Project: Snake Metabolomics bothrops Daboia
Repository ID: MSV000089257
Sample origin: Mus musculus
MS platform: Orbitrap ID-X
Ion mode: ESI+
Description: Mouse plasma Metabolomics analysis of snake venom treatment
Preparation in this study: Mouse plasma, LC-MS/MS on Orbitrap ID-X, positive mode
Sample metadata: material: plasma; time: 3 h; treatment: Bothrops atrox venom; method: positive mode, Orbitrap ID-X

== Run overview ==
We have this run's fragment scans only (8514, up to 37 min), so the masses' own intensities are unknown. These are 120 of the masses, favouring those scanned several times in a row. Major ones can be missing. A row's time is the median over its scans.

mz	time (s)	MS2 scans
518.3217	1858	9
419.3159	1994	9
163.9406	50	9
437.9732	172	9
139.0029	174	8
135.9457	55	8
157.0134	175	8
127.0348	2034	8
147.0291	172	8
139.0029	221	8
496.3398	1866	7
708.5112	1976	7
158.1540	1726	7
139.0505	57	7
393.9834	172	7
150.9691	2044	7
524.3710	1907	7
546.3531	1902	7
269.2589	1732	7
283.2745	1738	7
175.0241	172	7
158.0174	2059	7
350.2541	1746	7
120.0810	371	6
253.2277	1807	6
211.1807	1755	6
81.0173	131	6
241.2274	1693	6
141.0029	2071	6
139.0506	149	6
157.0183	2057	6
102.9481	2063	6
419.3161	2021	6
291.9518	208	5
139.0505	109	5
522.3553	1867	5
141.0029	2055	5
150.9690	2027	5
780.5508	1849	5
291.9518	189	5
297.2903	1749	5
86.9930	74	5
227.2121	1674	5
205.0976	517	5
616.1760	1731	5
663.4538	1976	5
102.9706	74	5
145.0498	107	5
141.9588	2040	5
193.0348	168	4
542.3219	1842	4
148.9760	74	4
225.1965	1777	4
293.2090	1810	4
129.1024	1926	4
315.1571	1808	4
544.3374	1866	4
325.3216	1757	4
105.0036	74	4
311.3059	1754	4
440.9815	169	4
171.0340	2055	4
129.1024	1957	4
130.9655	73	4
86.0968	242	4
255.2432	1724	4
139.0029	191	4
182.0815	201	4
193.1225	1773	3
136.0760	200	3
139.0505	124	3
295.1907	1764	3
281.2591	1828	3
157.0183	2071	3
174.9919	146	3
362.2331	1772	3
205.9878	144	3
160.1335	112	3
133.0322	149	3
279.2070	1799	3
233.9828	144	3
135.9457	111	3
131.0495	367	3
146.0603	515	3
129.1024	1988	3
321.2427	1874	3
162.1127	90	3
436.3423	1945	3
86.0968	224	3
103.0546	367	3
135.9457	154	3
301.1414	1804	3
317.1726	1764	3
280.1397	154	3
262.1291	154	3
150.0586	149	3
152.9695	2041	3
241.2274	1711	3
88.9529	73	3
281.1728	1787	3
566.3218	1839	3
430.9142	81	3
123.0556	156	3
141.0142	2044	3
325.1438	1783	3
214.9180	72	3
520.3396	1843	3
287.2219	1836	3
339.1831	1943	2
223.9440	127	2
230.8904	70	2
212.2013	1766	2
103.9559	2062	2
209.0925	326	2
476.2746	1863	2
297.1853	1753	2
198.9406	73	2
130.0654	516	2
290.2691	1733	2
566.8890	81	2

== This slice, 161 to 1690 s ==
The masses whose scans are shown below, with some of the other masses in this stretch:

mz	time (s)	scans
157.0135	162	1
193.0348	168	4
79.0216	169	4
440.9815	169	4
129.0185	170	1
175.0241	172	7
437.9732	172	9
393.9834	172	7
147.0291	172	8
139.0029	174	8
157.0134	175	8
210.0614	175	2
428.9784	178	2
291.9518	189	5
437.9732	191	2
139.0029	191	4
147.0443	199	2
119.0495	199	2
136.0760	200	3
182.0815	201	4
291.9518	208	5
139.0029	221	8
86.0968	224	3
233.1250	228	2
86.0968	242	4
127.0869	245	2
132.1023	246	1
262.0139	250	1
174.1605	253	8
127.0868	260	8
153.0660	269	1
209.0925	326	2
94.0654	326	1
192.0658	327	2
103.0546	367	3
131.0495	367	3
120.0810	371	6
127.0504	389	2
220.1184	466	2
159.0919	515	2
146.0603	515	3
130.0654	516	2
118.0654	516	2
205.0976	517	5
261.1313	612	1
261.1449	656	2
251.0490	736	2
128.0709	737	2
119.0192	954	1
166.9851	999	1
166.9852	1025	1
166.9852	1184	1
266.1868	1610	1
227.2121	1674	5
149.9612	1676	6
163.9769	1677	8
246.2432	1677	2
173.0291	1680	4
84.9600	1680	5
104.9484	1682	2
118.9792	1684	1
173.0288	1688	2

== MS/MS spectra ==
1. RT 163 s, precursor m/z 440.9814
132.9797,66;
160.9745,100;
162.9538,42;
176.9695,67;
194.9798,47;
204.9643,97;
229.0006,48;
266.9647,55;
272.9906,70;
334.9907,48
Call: Likely inorganic or metal-containing ion. (p = 0.80)

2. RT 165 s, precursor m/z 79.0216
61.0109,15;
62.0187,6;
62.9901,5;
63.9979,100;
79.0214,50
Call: Best structure, with high confidence: Dimethyl sulfoxide, C[S+](C)[O-] (C2H6OS, [M+H]+). (p = 0.90).
Assigned peaks: 61.0109 C2H5S+; 62.9901 CH3OS+; 79.0214 C2H7OS+ (precursor)
Candidates for C2H6OS [M+H]+, with the chance of each: Dimethyl sulfoxide, C[S+](C)[O-]: 90%; other: 10%

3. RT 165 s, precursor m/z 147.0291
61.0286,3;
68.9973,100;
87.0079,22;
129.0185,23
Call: [M+H]+ of C5H6O5, probably Acetonedicarboxylic acid, O=C(O)CC(=O)CC(=O)O. (p = 0.79).
Assigned peaks: 68.9973 C3HO2+; 87.0079 C3H3O3+; 129.0185 C5H5O4+
Candidates for C5H6O5 [M+H]+, with the chance of each: Acetonedicarboxylic acid, O=C(O)CC(=O)CC(=O)O: 79%; other: 21%

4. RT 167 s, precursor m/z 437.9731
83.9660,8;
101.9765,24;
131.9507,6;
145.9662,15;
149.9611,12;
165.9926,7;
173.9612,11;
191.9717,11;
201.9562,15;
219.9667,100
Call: Likely inorganic or metal-containing ion. (p = 0.80)

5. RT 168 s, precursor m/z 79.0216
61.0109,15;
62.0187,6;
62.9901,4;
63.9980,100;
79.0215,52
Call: Best structure, with high confidence: Dimethyl sulfoxide, C[S+](C)[O-] (C2H6OS, [M+H]+). (p = 0.90).
Assigned peaks: 61.0109 C2H5S+; 62.9901 CH3OS+; 79.0215 C2H7OS+ (precursor)
Candidates for C2H6OS [M+H]+, with the chance of each: Dimethyl sulfoxide, C[S+](C)[O-]: 90%; other: 10%

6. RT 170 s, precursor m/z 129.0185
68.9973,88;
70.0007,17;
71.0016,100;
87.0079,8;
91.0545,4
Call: Ion formula C5H5O4+; adduct and structure open. This ion alone may not settle the call. Some main peaks are unassigned, so the spectrum may be mixed.

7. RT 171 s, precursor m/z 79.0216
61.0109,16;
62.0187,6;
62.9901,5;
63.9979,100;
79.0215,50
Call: Best structure, with high confidence: Dimethyl sulfoxide, C[S+](C)[O-] (C2H6OS, [M+H]+). (p = 0.90).
Assigned peaks: 61.0109 C2H5S+; 62.9901 CH3OS+; 79.0215 C2H7OS+ (precursor)
Candidates for C2H6OS [M+H]+, with the chance of each: Dimethyl sulfoxide, C[S+](C)[O-]: 90%; other: 10%

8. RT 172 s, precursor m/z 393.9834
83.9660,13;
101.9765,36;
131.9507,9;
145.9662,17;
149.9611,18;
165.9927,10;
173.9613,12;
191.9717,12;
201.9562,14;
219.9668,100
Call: Likely inorganic or metal-containing ion. (p = 0.80)

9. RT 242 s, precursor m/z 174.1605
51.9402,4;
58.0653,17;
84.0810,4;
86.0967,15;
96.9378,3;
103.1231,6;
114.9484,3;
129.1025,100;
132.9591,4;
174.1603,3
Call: Ion formula C8H20N3O+; adduct and structure open. (p = 0.98).
Assigned peaks: 58.0653 C3H8N+; 86.0967 C5H12N+; 103.1231 C5H15N2+; 129.1025 C6H13N2O+; 174.1603 C8H20N3O+ (precursor)

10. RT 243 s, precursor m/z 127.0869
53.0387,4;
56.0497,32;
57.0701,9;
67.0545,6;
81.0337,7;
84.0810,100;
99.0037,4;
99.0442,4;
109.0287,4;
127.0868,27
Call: Ion C6H11N2O+, likely [M+H]+ of C6H10N2O; structure open. (p = 0.91).
Assigned peaks: 53.0387 C4H5+; 56.0497 C3H6N+; 57.0701 C4H9+; 67.0545 C5H7+; 81.0337 C5H5O+; 84.0810 C5H10N+; 127.0868 C6H11N2O+ (precursor)
Candidates for C6H10N2O [M+H]+, with the chance of each: C=CC1NC(=O)NC1C (in silico): 14%; 4-ethyl-5,6-dihydro-1H-pyrimidin-2-one, CCC1=NC(=O)NCC1: 10%; 5-ethyl-3,4-dihydro-1H-pyrimidin-2-one, CCC1=CNC(=O)NC1: 6%; 5-ethyl-4-methyl-1,3-oxazol-2-amine, CCc1oc(N)nc1C: 4%; 4-ethyl-5-methyl-1,3-oxazol-2-amine, CCc1nc(N)oc1C: 4%; other: 62%

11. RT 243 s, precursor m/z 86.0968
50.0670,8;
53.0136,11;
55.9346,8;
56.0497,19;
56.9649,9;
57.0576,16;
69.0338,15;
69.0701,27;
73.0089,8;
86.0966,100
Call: Ion C5H12N+, likely [M+H]+ of C5H11N; structure open. (p = 0.93).
Assigned peaks: 56.0497 C3H6N+; 69.0701 C5H9+; 86.0966 C5H12N+ (precursor)
Candidates for C5H11N [M+H]+, with the chance of each: Piperidine, C1CCNCC1: 22%; Cyclopentylamine, NC1CCCC1: 5%; pentan-2-imine, CCCC(C)=N: 3%; other: 70%

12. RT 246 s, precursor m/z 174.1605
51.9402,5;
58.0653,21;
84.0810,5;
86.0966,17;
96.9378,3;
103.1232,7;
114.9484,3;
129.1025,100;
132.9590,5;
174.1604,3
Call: Ion formula C8H20N3O+; adduct and structure open. (p = 0.98).
Assigned peaks: 58.0653 C3H8N+; 84.0810 C5H10N+; 86.0966 C5H12N+; 103.1232 C5H15N2+; 129.1025 C6H13N2O+; 174.1604 C8H20N3O+ (precursor)

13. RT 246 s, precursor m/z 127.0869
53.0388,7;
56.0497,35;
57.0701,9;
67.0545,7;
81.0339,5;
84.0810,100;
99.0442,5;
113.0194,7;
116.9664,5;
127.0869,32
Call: Ion formula C6H11N2O+; adduct and structure open. Possibly formed in the source. (p = 1.00).
Assigned peaks: 53.0388 C4H5+; 56.0497 C3H6N+; 57.0701 C4H9+; 67.0545 C5H7+; 81.0339 C5H5O+; 84.0810 C5H10N+; 127.0869 C6H11N2O+ (precursor)

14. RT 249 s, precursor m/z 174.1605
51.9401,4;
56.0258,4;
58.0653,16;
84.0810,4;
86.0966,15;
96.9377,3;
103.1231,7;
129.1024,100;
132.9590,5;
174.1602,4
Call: Ion formula C8H20N3O+; adduct and structure open. (p = 0.98).
Assigned peaks: 58.0653 C3H8N+; 84.0810 C5H10N+; 86.0966 C5H12N+; 103.1231 C5H15N2+; 129.1024 C6H13N2O+; 174.1602 C8H20N3O+ (precursor)

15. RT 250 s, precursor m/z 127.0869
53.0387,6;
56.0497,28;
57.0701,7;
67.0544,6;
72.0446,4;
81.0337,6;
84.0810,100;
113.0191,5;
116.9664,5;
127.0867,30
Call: Ion formula C6H11N2O+; adduct and structure open. Possibly formed in the source. (p = 1.00).
Assigned peaks: 53.0387 C4H5+; 56.0497 C3H6N+; 57.0701 C4H9+; 67.0544 C5H7+; 72.0446 C3H6NO+; 81.0337 C5H5O+; 84.0810 C5H10N+; 127.0867 C6H11N2O+ (precursor)

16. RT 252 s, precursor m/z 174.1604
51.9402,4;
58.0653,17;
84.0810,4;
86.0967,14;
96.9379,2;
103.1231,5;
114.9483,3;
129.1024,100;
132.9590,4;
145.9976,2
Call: Ion formula C8H20N3O+; adduct and structure open. (p = 0.98).
Assigned peaks: 58.0653 C3H8N+; 84.0810 C5H10N+; 86.0967 C5H12N+; 103.1231 C5H15N2+; 129.1024 C6H13N2O+

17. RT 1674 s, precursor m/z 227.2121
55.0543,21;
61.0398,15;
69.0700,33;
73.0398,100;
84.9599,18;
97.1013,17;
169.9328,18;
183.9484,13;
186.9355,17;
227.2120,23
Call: Ion C13H27N2O+, likely [M+H]+ of C13H26N2O; structure open. (p = 0.92).
Assigned peaks: 55.0543 C4H7+; 69.0700 C5H9+; 73.0398 C2H5N2O+; 97.1013 C7H13+; 227.2120 C13H27N2O+ (precursor)

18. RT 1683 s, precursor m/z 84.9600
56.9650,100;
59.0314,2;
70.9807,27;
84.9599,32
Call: Likely inorganic or metal-containing ion. (p = 0.80)

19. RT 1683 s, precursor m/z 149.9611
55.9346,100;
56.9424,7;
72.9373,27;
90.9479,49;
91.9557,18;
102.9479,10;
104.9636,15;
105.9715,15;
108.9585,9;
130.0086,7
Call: Likely inorganic or metal-containing ion. (p = 0.80)

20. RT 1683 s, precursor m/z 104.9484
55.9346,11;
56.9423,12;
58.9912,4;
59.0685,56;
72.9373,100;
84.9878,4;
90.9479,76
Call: Likely inorganic or metal-containing ion. (p = 0.80)

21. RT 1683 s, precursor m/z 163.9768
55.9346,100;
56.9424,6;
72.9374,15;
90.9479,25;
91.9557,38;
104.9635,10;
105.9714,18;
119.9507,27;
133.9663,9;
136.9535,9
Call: Likely inorganic or metal-containing ion. (p = 0.80)

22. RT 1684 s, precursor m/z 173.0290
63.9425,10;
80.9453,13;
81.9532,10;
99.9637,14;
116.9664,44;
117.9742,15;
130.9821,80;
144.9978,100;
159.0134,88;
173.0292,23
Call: Likely inorganic or metal-containing ion. (p = 0.80)

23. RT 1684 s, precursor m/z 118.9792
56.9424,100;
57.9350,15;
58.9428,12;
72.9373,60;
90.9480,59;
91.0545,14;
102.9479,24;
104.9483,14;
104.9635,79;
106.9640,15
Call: Likely inorganic or metal-containing ion. (p = 0.80)

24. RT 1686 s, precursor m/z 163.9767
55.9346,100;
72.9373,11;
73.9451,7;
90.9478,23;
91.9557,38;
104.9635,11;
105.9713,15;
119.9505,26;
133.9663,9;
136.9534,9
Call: Likely inorganic or metal-containing ion. (p = 0.80)

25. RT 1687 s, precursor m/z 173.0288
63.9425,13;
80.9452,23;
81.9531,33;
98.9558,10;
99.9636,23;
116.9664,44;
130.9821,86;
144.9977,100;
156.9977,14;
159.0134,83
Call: Likely inorganic or metal-containing ion. (p = 0.80)

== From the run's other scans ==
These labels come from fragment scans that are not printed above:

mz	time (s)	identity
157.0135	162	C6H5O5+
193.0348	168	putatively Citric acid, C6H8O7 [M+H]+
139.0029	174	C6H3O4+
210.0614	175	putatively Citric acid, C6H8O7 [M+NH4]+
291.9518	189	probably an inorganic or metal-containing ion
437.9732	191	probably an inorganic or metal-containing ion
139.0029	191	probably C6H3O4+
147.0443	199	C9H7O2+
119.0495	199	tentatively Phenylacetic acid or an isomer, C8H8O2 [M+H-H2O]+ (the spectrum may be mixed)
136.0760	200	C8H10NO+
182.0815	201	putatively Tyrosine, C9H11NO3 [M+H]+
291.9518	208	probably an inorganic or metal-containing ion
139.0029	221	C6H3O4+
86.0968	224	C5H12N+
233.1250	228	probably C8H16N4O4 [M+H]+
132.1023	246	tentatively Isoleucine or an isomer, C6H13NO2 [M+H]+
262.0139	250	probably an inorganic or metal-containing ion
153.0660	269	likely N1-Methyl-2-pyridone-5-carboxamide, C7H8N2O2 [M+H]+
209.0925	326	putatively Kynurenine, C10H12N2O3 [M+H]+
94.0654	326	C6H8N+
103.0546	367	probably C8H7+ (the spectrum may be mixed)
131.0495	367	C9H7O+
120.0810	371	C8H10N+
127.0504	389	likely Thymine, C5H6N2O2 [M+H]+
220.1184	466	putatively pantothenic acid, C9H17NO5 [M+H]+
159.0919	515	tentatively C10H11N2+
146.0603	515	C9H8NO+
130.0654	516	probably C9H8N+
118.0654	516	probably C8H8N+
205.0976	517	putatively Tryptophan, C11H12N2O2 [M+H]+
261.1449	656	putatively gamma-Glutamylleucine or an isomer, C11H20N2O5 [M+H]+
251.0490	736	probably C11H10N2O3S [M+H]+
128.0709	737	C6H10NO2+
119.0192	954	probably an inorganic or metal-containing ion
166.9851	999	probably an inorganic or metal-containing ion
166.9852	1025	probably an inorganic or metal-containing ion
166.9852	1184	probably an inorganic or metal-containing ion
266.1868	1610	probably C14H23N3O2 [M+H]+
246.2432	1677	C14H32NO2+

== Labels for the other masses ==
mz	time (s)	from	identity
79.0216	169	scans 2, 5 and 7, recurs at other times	Dimethyl sulfoxide, C2H6OS [M+H]+, usually a lab contaminant (perhaps background, or a peak's tail)
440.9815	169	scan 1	probably an inorganic or metal-containing ion
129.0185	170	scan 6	probably C5H5O4+ (the spectrum may be mixed)
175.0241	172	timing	probably [M+H-H2O]+ of the molecule that gives 193.0348 (putatively Citric acid)
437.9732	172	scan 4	probably an inorganic or metal-containing ion
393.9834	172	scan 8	probably an inorganic or metal-containing ion
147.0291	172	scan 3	likely Acetonedicarboxylic acid, C5H6O5 [M+H]+
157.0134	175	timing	probably [M+H-2H2O]+ of the molecule that gives 210.0614 (putatively Citric acid)
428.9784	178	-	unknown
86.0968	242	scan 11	probably C5H11N [M+H]+
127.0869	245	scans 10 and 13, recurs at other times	probably C6H10N2O [M+H]+ (perhaps background, or a peak's tail)
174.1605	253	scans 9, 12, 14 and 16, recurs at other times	C8H20N3O+ (perhaps background, or a peak's tail)
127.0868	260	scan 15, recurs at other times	C6H11N2O+ (perhaps background, or a peak's tail)
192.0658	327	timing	probably [M+H-NH3]+ of the molecule that gives 209.0925 (putatively Kynurenine)
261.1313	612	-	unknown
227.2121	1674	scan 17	probably C13H26N2O [M+H]+
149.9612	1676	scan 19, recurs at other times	probably an inorganic or metal-containing ion (perhaps background, or a peak's tail)
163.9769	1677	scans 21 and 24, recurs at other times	probably an inorganic or metal-containing ion (perhaps background, or a peak's tail)
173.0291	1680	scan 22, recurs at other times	probably an inorganic or metal-containing ion (perhaps background, or a peak's tail)
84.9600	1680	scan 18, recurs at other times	probably an inorganic or metal-containing ion (perhaps background, or a peak's tail)
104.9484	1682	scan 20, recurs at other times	probably an inorganic or metal-containing ion (perhaps background, or a peak's tail)
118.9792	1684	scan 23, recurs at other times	probably an inorganic or metal-containing ion (perhaps background, or a peak's tail)
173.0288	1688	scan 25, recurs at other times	probably an inorganic or metal-containing ion (perhaps background, or a peak's tail)

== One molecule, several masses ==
- At 168 s, 2 masses probably come from one molecule, putatively Citric acid (C6H8O7): 193.0348 [M+H]+ and 175.0241 [M+H-H2O]+.
- At 175 s, 2 masses probably come from one molecule, putatively Citric acid (C6H8O7): 210.0614 [M+NH4]+ and 157.0134 [M+H-2H2O]+.
- At 326 s, 2 masses probably come from one molecule, putatively Kynurenine (C10H12N2O3): 209.0925 [M+H]+ and 192.0658 [M+H-NH3]+.